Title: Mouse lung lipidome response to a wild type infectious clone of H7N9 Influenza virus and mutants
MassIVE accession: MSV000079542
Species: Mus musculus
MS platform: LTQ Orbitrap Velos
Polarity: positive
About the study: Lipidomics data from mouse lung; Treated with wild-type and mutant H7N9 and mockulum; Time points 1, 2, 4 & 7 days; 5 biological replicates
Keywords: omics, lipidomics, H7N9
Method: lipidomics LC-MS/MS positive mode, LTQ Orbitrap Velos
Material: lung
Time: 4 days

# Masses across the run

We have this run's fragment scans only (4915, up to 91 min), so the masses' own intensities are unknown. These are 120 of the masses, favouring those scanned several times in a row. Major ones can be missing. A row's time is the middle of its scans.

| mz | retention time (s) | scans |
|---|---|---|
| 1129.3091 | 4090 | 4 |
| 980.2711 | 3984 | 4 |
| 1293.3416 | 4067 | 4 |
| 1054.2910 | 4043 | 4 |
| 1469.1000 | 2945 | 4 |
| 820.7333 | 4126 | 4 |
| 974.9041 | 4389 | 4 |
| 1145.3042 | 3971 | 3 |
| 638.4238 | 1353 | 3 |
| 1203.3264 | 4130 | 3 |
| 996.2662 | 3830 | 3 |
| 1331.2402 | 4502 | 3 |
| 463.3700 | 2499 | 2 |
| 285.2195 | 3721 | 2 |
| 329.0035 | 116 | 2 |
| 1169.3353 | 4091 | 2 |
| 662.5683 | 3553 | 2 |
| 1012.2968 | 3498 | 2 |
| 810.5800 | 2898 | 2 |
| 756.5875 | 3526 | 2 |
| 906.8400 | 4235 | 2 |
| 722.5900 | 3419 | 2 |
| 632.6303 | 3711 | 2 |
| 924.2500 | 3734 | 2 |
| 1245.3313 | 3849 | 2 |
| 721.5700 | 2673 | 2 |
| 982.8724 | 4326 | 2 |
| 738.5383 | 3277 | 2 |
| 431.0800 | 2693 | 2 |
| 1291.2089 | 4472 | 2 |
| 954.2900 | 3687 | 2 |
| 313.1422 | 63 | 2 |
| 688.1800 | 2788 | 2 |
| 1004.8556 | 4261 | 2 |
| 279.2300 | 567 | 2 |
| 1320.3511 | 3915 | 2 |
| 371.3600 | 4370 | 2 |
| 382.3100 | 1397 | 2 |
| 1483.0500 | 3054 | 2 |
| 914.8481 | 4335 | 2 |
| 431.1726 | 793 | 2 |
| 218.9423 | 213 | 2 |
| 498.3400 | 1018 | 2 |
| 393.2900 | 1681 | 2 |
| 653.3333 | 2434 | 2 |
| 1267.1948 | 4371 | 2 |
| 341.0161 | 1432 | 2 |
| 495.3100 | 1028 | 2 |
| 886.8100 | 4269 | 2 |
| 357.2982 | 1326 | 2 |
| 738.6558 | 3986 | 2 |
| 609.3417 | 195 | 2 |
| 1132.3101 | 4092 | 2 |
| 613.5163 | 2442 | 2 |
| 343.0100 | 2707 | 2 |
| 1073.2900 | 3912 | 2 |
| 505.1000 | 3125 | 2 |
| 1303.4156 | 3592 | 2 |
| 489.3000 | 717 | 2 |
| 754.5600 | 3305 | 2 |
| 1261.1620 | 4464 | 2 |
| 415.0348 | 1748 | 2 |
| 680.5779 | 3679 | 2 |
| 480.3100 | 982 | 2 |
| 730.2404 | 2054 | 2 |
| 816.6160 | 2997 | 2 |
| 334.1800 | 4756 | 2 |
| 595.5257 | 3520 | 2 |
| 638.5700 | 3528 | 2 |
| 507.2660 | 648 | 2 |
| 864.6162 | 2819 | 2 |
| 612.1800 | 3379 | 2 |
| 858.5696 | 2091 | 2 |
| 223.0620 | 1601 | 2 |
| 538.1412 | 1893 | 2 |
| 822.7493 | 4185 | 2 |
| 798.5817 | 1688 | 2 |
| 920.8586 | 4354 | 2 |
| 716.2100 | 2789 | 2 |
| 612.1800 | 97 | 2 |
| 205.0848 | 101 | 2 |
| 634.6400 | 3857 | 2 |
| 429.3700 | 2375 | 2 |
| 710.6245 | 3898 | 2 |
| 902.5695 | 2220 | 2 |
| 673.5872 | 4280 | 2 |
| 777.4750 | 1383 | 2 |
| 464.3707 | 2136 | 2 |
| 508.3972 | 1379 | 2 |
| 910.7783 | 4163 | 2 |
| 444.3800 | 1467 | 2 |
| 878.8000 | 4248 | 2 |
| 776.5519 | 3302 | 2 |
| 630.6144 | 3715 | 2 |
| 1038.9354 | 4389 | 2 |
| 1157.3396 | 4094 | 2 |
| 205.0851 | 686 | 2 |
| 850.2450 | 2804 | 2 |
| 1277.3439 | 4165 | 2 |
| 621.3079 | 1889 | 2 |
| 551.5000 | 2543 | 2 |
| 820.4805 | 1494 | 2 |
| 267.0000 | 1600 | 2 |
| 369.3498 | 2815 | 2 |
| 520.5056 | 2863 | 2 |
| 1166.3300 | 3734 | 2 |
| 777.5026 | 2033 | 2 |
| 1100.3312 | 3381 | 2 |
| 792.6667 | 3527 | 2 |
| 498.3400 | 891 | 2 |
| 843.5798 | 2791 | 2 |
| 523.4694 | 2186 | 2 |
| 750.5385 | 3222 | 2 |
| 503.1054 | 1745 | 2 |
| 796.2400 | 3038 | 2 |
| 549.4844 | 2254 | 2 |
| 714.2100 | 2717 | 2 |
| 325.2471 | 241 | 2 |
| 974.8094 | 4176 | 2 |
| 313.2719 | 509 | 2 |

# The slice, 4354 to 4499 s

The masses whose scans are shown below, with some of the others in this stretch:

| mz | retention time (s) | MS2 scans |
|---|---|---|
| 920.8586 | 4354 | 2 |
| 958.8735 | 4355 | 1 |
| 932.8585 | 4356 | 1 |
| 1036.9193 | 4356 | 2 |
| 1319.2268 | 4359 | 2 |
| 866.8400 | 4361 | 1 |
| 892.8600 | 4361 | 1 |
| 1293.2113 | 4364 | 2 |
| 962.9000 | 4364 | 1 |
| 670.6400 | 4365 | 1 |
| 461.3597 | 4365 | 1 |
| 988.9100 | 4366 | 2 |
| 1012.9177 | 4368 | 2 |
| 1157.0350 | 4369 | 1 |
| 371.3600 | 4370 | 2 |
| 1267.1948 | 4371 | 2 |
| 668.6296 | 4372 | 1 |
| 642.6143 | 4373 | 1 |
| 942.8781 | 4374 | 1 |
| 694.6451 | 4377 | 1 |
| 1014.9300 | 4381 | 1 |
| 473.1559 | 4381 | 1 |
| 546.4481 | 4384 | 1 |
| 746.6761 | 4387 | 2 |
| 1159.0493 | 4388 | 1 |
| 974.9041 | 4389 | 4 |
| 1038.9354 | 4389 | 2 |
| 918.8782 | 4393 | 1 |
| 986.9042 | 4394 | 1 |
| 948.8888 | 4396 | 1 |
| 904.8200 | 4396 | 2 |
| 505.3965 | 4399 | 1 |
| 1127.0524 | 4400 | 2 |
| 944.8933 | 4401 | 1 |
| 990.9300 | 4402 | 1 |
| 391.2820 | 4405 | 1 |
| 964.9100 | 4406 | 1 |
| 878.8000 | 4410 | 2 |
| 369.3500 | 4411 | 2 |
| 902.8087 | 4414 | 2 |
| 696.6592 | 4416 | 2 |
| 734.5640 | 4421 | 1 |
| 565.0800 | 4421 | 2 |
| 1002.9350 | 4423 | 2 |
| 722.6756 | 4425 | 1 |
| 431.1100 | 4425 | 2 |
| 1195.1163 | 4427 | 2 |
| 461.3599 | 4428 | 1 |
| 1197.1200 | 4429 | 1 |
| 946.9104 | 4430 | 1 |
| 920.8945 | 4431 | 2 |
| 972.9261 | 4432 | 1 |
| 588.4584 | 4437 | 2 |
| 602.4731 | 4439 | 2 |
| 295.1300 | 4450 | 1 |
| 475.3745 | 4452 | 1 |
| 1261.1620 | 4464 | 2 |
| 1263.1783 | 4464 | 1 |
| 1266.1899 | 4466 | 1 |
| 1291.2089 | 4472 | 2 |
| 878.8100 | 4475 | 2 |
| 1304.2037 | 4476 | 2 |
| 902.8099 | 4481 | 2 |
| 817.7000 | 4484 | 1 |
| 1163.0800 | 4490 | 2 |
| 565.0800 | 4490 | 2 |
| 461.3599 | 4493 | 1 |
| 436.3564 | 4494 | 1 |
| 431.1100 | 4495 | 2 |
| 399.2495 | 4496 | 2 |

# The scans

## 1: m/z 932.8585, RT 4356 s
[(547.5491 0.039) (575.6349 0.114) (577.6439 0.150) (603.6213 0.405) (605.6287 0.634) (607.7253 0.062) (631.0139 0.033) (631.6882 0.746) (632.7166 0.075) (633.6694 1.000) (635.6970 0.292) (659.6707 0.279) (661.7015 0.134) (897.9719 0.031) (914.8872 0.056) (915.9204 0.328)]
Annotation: Best ion formula, uncertain: C59H114NO6+.

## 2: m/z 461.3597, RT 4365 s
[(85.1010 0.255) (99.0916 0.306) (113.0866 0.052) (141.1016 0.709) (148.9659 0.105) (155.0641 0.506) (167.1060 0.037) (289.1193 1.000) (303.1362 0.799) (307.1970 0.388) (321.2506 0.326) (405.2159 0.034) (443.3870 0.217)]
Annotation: Low-mass fragments fit 141.1016 C7H13N2O+, 99.0916 C5H11N2+, 85.1010 C6H13+. Formula: undetermined. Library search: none.

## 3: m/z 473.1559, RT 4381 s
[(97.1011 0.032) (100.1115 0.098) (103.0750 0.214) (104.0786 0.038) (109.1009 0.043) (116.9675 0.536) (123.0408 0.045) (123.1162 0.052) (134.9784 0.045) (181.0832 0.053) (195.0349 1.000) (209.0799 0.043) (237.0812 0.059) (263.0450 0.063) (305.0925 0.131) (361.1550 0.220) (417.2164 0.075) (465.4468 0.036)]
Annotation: Low-mass fragments fit 123.1162 C9H15+, 103.0750 C5H11O2+, 100.1115 C6H14N+. Formula: undetermined. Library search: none.

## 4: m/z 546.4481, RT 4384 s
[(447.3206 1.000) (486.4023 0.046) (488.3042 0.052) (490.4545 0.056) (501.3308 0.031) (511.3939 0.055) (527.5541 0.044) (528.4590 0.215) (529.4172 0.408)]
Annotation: Best ion formula, uncertain: C34H60NO4+. A better scan would help confirm this. Much of the strong signal is not assigned to this ion.

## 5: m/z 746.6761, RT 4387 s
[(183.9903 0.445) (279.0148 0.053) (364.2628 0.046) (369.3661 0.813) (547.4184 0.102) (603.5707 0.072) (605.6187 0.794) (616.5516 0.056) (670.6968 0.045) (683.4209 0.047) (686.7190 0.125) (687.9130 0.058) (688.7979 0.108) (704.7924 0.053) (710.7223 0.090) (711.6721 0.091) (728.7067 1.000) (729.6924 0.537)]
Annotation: Best ion formula, uncertain: C51H88NO2+.

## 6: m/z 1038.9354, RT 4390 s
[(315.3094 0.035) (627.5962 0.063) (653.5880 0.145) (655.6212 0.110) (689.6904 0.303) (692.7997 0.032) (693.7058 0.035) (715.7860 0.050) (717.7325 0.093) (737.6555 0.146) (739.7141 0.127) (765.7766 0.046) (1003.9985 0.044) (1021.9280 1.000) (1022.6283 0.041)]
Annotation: Best ion formula, uncertain: C67H124NO6+. Much of the strong signal is not assigned to this ion.

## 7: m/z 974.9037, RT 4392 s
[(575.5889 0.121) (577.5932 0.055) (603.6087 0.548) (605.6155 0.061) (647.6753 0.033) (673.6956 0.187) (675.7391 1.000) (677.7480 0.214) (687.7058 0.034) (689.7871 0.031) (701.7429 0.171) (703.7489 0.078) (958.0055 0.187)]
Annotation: Composition C62H120NO6+; not identified further. A better scan would help confirm this.

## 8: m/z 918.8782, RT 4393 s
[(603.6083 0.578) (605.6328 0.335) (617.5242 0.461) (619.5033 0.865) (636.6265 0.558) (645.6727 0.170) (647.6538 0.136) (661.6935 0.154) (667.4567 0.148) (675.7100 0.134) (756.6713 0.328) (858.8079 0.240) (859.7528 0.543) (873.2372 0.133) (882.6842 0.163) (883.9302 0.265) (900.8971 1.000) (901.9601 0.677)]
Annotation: Best ion formula, uncertain: C59H116NO5+. A better scan would help confirm this.

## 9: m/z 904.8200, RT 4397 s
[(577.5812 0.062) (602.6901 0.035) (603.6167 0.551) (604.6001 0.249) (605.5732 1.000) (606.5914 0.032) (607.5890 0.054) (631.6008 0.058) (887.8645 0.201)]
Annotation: Best ion formula, uncertain: C57H108NO6+. What was isolated is the M+2 isotope of that ion.

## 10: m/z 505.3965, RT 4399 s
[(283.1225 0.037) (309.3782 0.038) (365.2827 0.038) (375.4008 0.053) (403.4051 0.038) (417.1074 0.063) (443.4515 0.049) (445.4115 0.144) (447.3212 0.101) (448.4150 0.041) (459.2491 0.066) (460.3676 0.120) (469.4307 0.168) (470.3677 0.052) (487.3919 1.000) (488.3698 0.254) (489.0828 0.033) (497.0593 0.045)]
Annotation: Best ion formula, uncertain: C30H53N2O4+.

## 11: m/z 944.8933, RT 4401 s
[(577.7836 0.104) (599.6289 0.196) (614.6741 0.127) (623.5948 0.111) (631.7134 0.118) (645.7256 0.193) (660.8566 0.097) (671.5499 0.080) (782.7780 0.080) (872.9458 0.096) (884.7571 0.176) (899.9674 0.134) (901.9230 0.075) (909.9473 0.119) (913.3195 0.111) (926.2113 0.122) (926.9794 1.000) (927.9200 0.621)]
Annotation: Best ion formula, uncertain: C61H118NO5+. A better scan would help confirm this.

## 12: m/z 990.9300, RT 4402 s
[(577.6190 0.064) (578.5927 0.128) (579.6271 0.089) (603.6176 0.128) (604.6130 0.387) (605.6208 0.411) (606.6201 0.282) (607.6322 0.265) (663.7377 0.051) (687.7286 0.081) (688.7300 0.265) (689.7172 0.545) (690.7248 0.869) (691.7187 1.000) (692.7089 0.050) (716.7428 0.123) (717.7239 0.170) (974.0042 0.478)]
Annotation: Best ion formula, uncertain: C63H122NO6+. What was isolated is the M+2 isotope of that ion.

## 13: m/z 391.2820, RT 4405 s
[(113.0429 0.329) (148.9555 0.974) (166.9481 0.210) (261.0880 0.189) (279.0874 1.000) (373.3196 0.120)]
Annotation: Best ion formula, uncertain: C24H39O4+. A better scan would help confirm this. Much of the strong signal is not assigned to this ion.

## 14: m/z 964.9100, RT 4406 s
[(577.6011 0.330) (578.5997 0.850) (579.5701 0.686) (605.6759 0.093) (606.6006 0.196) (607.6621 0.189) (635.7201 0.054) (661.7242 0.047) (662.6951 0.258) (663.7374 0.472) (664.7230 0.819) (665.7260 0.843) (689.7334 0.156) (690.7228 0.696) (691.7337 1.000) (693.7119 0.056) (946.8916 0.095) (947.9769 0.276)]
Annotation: Best ion formula, uncertain: C61H120NO6+. What was isolated is the M+2 isotope of that ion.

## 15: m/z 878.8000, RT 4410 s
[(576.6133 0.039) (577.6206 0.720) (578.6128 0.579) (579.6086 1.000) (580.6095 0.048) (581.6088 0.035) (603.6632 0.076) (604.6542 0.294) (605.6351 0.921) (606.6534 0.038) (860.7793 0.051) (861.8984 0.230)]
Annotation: Best ion formula, uncertain: C55H106NO6+. What was isolated is the M+2 isotope of that ion.

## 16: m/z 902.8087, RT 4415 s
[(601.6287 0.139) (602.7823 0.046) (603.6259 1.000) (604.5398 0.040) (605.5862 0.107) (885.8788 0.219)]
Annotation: Composition C57H108NO6+; not identified further. Class: Glycerolipids. A better scan would help confirm this.
Assigned peaks: m/z 601.6287 C42H81O+; m/z 605.5862 C40H77O3+

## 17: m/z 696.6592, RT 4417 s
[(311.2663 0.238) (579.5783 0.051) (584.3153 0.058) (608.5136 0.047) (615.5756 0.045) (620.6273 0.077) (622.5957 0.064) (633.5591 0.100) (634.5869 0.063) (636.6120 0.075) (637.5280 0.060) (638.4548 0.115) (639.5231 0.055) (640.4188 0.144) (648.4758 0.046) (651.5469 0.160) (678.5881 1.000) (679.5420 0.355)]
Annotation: Likely inorganic or metal-containing ion.

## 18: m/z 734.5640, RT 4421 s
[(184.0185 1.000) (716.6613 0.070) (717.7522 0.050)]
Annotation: Best ion formula, uncertain: C40H81NO8P+. A better scan would help confirm this. Much of the strong signal is not assigned to this ion.

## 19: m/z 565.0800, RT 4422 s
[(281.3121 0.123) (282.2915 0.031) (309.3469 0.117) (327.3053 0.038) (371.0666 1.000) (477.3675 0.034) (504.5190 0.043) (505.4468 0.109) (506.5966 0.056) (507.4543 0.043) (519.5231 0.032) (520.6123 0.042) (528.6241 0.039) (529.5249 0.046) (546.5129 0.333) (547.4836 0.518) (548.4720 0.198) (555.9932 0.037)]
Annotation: Best ion formula, uncertain: C16H27N2O16P2+. A better scan would help confirm this.

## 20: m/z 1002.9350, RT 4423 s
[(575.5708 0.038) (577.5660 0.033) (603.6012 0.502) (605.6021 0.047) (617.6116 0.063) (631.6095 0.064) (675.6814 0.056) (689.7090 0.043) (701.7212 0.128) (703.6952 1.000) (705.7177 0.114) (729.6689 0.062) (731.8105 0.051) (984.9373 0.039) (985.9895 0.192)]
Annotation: Best ion formula, uncertain: C64H124NO6+.
Assigned peaks: m/z 703.6952 C47H91O3+; m/z 729.6689 C48H89O4+

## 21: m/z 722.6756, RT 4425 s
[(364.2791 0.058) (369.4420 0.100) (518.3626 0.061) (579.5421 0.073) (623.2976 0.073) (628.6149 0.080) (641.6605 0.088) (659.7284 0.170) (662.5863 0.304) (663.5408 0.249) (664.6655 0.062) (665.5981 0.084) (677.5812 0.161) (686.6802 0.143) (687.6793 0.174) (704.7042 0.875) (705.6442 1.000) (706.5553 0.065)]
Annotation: Best ion formula, uncertain: C49H88NO2+.

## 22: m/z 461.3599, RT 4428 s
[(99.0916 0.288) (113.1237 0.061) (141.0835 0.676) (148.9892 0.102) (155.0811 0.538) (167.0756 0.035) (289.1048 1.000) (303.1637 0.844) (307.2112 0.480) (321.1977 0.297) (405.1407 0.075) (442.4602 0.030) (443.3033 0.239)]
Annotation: Low-mass fragments fit 155.0811 C7H11N2O2+, 99.0916 C5H11N2+. Formula: undetermined. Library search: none.

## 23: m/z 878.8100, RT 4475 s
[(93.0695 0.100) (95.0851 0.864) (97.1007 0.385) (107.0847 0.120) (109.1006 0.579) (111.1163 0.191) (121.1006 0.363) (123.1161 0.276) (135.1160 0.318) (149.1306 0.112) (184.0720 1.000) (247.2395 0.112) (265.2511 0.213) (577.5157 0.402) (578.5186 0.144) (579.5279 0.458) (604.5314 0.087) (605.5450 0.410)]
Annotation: triacylglycerol; TG 52:1; C55H104O6; [M+NH4]+.
Assigned peaks: m/z 93.0695 C7H9+; m/z 95.0851 C7H11+; m/z 97.1007 C7H13+; m/z 107.0847 C8H11+; m/z 109.1006 C8H13+; m/z 111.1163 C8H15+; m/z 121.1006 C9H13+; m/z 123.1161 C9H15+; m/z 135.1160 C10H15+; m/z 265.2511 C18H33O+; m/z 577.5157 C37H69O4+; m/z 605.5450 C39H73O4+

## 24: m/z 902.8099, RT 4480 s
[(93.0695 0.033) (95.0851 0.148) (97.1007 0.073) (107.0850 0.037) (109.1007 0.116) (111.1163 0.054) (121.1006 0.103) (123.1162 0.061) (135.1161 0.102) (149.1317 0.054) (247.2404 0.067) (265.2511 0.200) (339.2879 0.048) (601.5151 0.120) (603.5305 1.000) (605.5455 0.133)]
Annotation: [M+NH4]+ of TG 54:3, C57H104O6 (rule-based lipid annotation).
Assigned peaks: m/z 95.0851 C7H11+; m/z 97.1007 C7H13+; m/z 109.1007 C8H13+; m/z 111.1163 C8H15+; m/z 121.1006 C9H13+; m/z 123.1162 C9H15+; m/z 135.1161 C10H15+; m/z 149.1317 C11H17+; m/z 247.2404 C18H31+; m/z 265.2511 C18H33O+; m/z 339.2879 C21H39O3+; m/z 601.5151 C39H69O4+; m/z 603.5305 C39H71O4+; m/z 605.5455 C39H73O4+

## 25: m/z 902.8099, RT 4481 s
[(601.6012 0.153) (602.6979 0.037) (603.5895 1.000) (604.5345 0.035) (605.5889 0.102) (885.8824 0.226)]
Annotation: Best ion formula, uncertain: C57H108NO6+.

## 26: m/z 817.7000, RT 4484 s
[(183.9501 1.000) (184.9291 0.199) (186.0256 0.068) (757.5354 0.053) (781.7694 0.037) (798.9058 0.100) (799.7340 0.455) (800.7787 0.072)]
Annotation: Best ion formula, uncertain: C47H96N2O6P+. What was isolated is the M+2 isotope of that ion.

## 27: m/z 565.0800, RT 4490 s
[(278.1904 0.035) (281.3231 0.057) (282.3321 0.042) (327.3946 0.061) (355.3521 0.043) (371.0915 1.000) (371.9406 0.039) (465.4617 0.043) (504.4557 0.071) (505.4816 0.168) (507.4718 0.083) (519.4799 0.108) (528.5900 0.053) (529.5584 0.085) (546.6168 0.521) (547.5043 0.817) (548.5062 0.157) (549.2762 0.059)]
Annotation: Best ion formula, uncertain: C16H27N2O16P2+. A better scan would help confirm this.

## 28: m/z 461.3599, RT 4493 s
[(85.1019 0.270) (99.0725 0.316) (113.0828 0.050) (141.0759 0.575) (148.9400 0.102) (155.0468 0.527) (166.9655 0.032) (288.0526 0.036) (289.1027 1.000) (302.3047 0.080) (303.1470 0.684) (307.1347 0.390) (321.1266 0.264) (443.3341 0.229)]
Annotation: Composition C29H49O4+; not identified further. A better scan would help confirm this. Much of the strong signal is not assigned to this ion.

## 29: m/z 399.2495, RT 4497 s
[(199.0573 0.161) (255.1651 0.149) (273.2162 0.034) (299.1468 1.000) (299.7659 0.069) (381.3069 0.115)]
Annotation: Composition C18H40O7P+; not identified further. A better scan would help confirm this. Much of the strong signal is not assigned to this ion.

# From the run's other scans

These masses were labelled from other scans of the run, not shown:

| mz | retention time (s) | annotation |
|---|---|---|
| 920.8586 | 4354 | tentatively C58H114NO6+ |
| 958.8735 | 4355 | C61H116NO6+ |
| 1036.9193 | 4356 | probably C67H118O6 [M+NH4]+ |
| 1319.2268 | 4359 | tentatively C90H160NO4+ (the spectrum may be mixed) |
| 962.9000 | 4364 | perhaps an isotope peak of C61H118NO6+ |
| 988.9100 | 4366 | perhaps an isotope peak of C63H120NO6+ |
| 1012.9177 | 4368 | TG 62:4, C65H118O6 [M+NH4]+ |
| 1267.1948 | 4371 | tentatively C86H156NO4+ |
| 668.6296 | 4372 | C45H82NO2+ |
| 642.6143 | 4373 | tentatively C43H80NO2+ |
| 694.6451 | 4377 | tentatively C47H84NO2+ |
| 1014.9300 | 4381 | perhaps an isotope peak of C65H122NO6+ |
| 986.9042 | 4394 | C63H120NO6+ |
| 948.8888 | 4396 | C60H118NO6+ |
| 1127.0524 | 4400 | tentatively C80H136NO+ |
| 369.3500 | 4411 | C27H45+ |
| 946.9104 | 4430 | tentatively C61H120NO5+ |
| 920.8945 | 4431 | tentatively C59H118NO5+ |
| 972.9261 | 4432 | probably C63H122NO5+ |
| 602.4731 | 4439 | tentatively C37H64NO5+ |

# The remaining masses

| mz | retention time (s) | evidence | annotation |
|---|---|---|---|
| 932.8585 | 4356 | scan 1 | tentatively C59H114NO6+ |
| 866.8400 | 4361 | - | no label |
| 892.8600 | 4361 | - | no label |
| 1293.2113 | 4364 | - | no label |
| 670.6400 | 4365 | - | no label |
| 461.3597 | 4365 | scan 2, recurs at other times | no label (perhaps background, or a peak's tail) |
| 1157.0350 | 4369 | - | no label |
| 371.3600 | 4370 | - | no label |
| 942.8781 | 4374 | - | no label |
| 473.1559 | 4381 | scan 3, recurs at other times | no label (perhaps background, or a peak's tail) |
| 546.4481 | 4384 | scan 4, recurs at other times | tentatively C34H60NO4+ (the spectrum may be mixed) (perhaps background, or a peak's tail) |
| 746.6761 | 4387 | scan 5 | tentatively C51H88NO2+ |
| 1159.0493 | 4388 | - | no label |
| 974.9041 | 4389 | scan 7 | probably C62H120NO6+ |
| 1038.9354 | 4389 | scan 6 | tentatively C67H124NO6+ (the spectrum may be mixed) |
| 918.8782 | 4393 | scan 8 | tentatively C59H116NO5+ |
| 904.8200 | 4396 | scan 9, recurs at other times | perhaps an isotope peak of C57H108NO6+ (perhaps background, or a peak's tail) |
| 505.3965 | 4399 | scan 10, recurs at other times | tentatively C30H53N2O4+ (perhaps background, or a peak's tail) |
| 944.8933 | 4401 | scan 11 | tentatively C61H118NO5+ |
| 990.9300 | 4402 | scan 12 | perhaps an isotope peak of C63H122NO6+ |
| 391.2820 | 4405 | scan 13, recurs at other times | tentatively C24H39O4+ (the spectrum may be mixed) (perhaps background, or a peak's tail) |
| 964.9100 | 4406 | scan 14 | perhaps an isotope peak of C61H120NO6+ |
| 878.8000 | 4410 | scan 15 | perhaps an isotope peak of C55H106NO6+ |
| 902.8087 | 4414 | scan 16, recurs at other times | probably C57H108NO6+ (perhaps background, or a peak's tail) |
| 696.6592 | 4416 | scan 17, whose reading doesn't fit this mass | no label |
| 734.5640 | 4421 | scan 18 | tentatively C40H81NO8P+ (the spectrum may be mixed) |
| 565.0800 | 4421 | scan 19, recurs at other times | tentatively C16H27N2O16P2+ (perhaps background, or a peak's tail) |
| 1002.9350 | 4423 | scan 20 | tentatively C64H124NO6+ |
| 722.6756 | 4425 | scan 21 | tentatively C49H88NO2+ |
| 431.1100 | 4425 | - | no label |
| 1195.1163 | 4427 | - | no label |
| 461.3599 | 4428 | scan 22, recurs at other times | no label (perhaps background, or a peak's tail) |
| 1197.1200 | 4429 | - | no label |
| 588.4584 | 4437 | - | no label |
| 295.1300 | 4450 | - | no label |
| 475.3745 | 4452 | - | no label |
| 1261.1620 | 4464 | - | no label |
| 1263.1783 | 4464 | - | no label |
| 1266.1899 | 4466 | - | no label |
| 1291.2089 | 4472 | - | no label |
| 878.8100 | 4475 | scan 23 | TG 52:1, C55H104O6 [M+NH4]+ |
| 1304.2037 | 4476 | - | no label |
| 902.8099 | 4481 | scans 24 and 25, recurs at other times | TG 54:3, C57H104O6 [M+NH4]+ (perhaps background, or a peak's tail) |
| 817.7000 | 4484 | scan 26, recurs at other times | perhaps an isotope peak of C47H96N2O6P+ (perhaps background, or a peak's tail) |
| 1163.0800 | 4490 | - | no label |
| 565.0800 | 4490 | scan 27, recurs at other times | tentatively C16H27N2O16P2+ (perhaps background, or a peak's tail) |
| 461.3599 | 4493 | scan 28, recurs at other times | probably C29H49O4+ (the spectrum may be mixed) (perhaps background, or a peak's tail) |
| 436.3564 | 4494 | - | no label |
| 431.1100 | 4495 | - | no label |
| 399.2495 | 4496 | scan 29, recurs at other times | probably C18H40O7P+ (the spectrum may be mixed) (perhaps background, or a peak's tail) |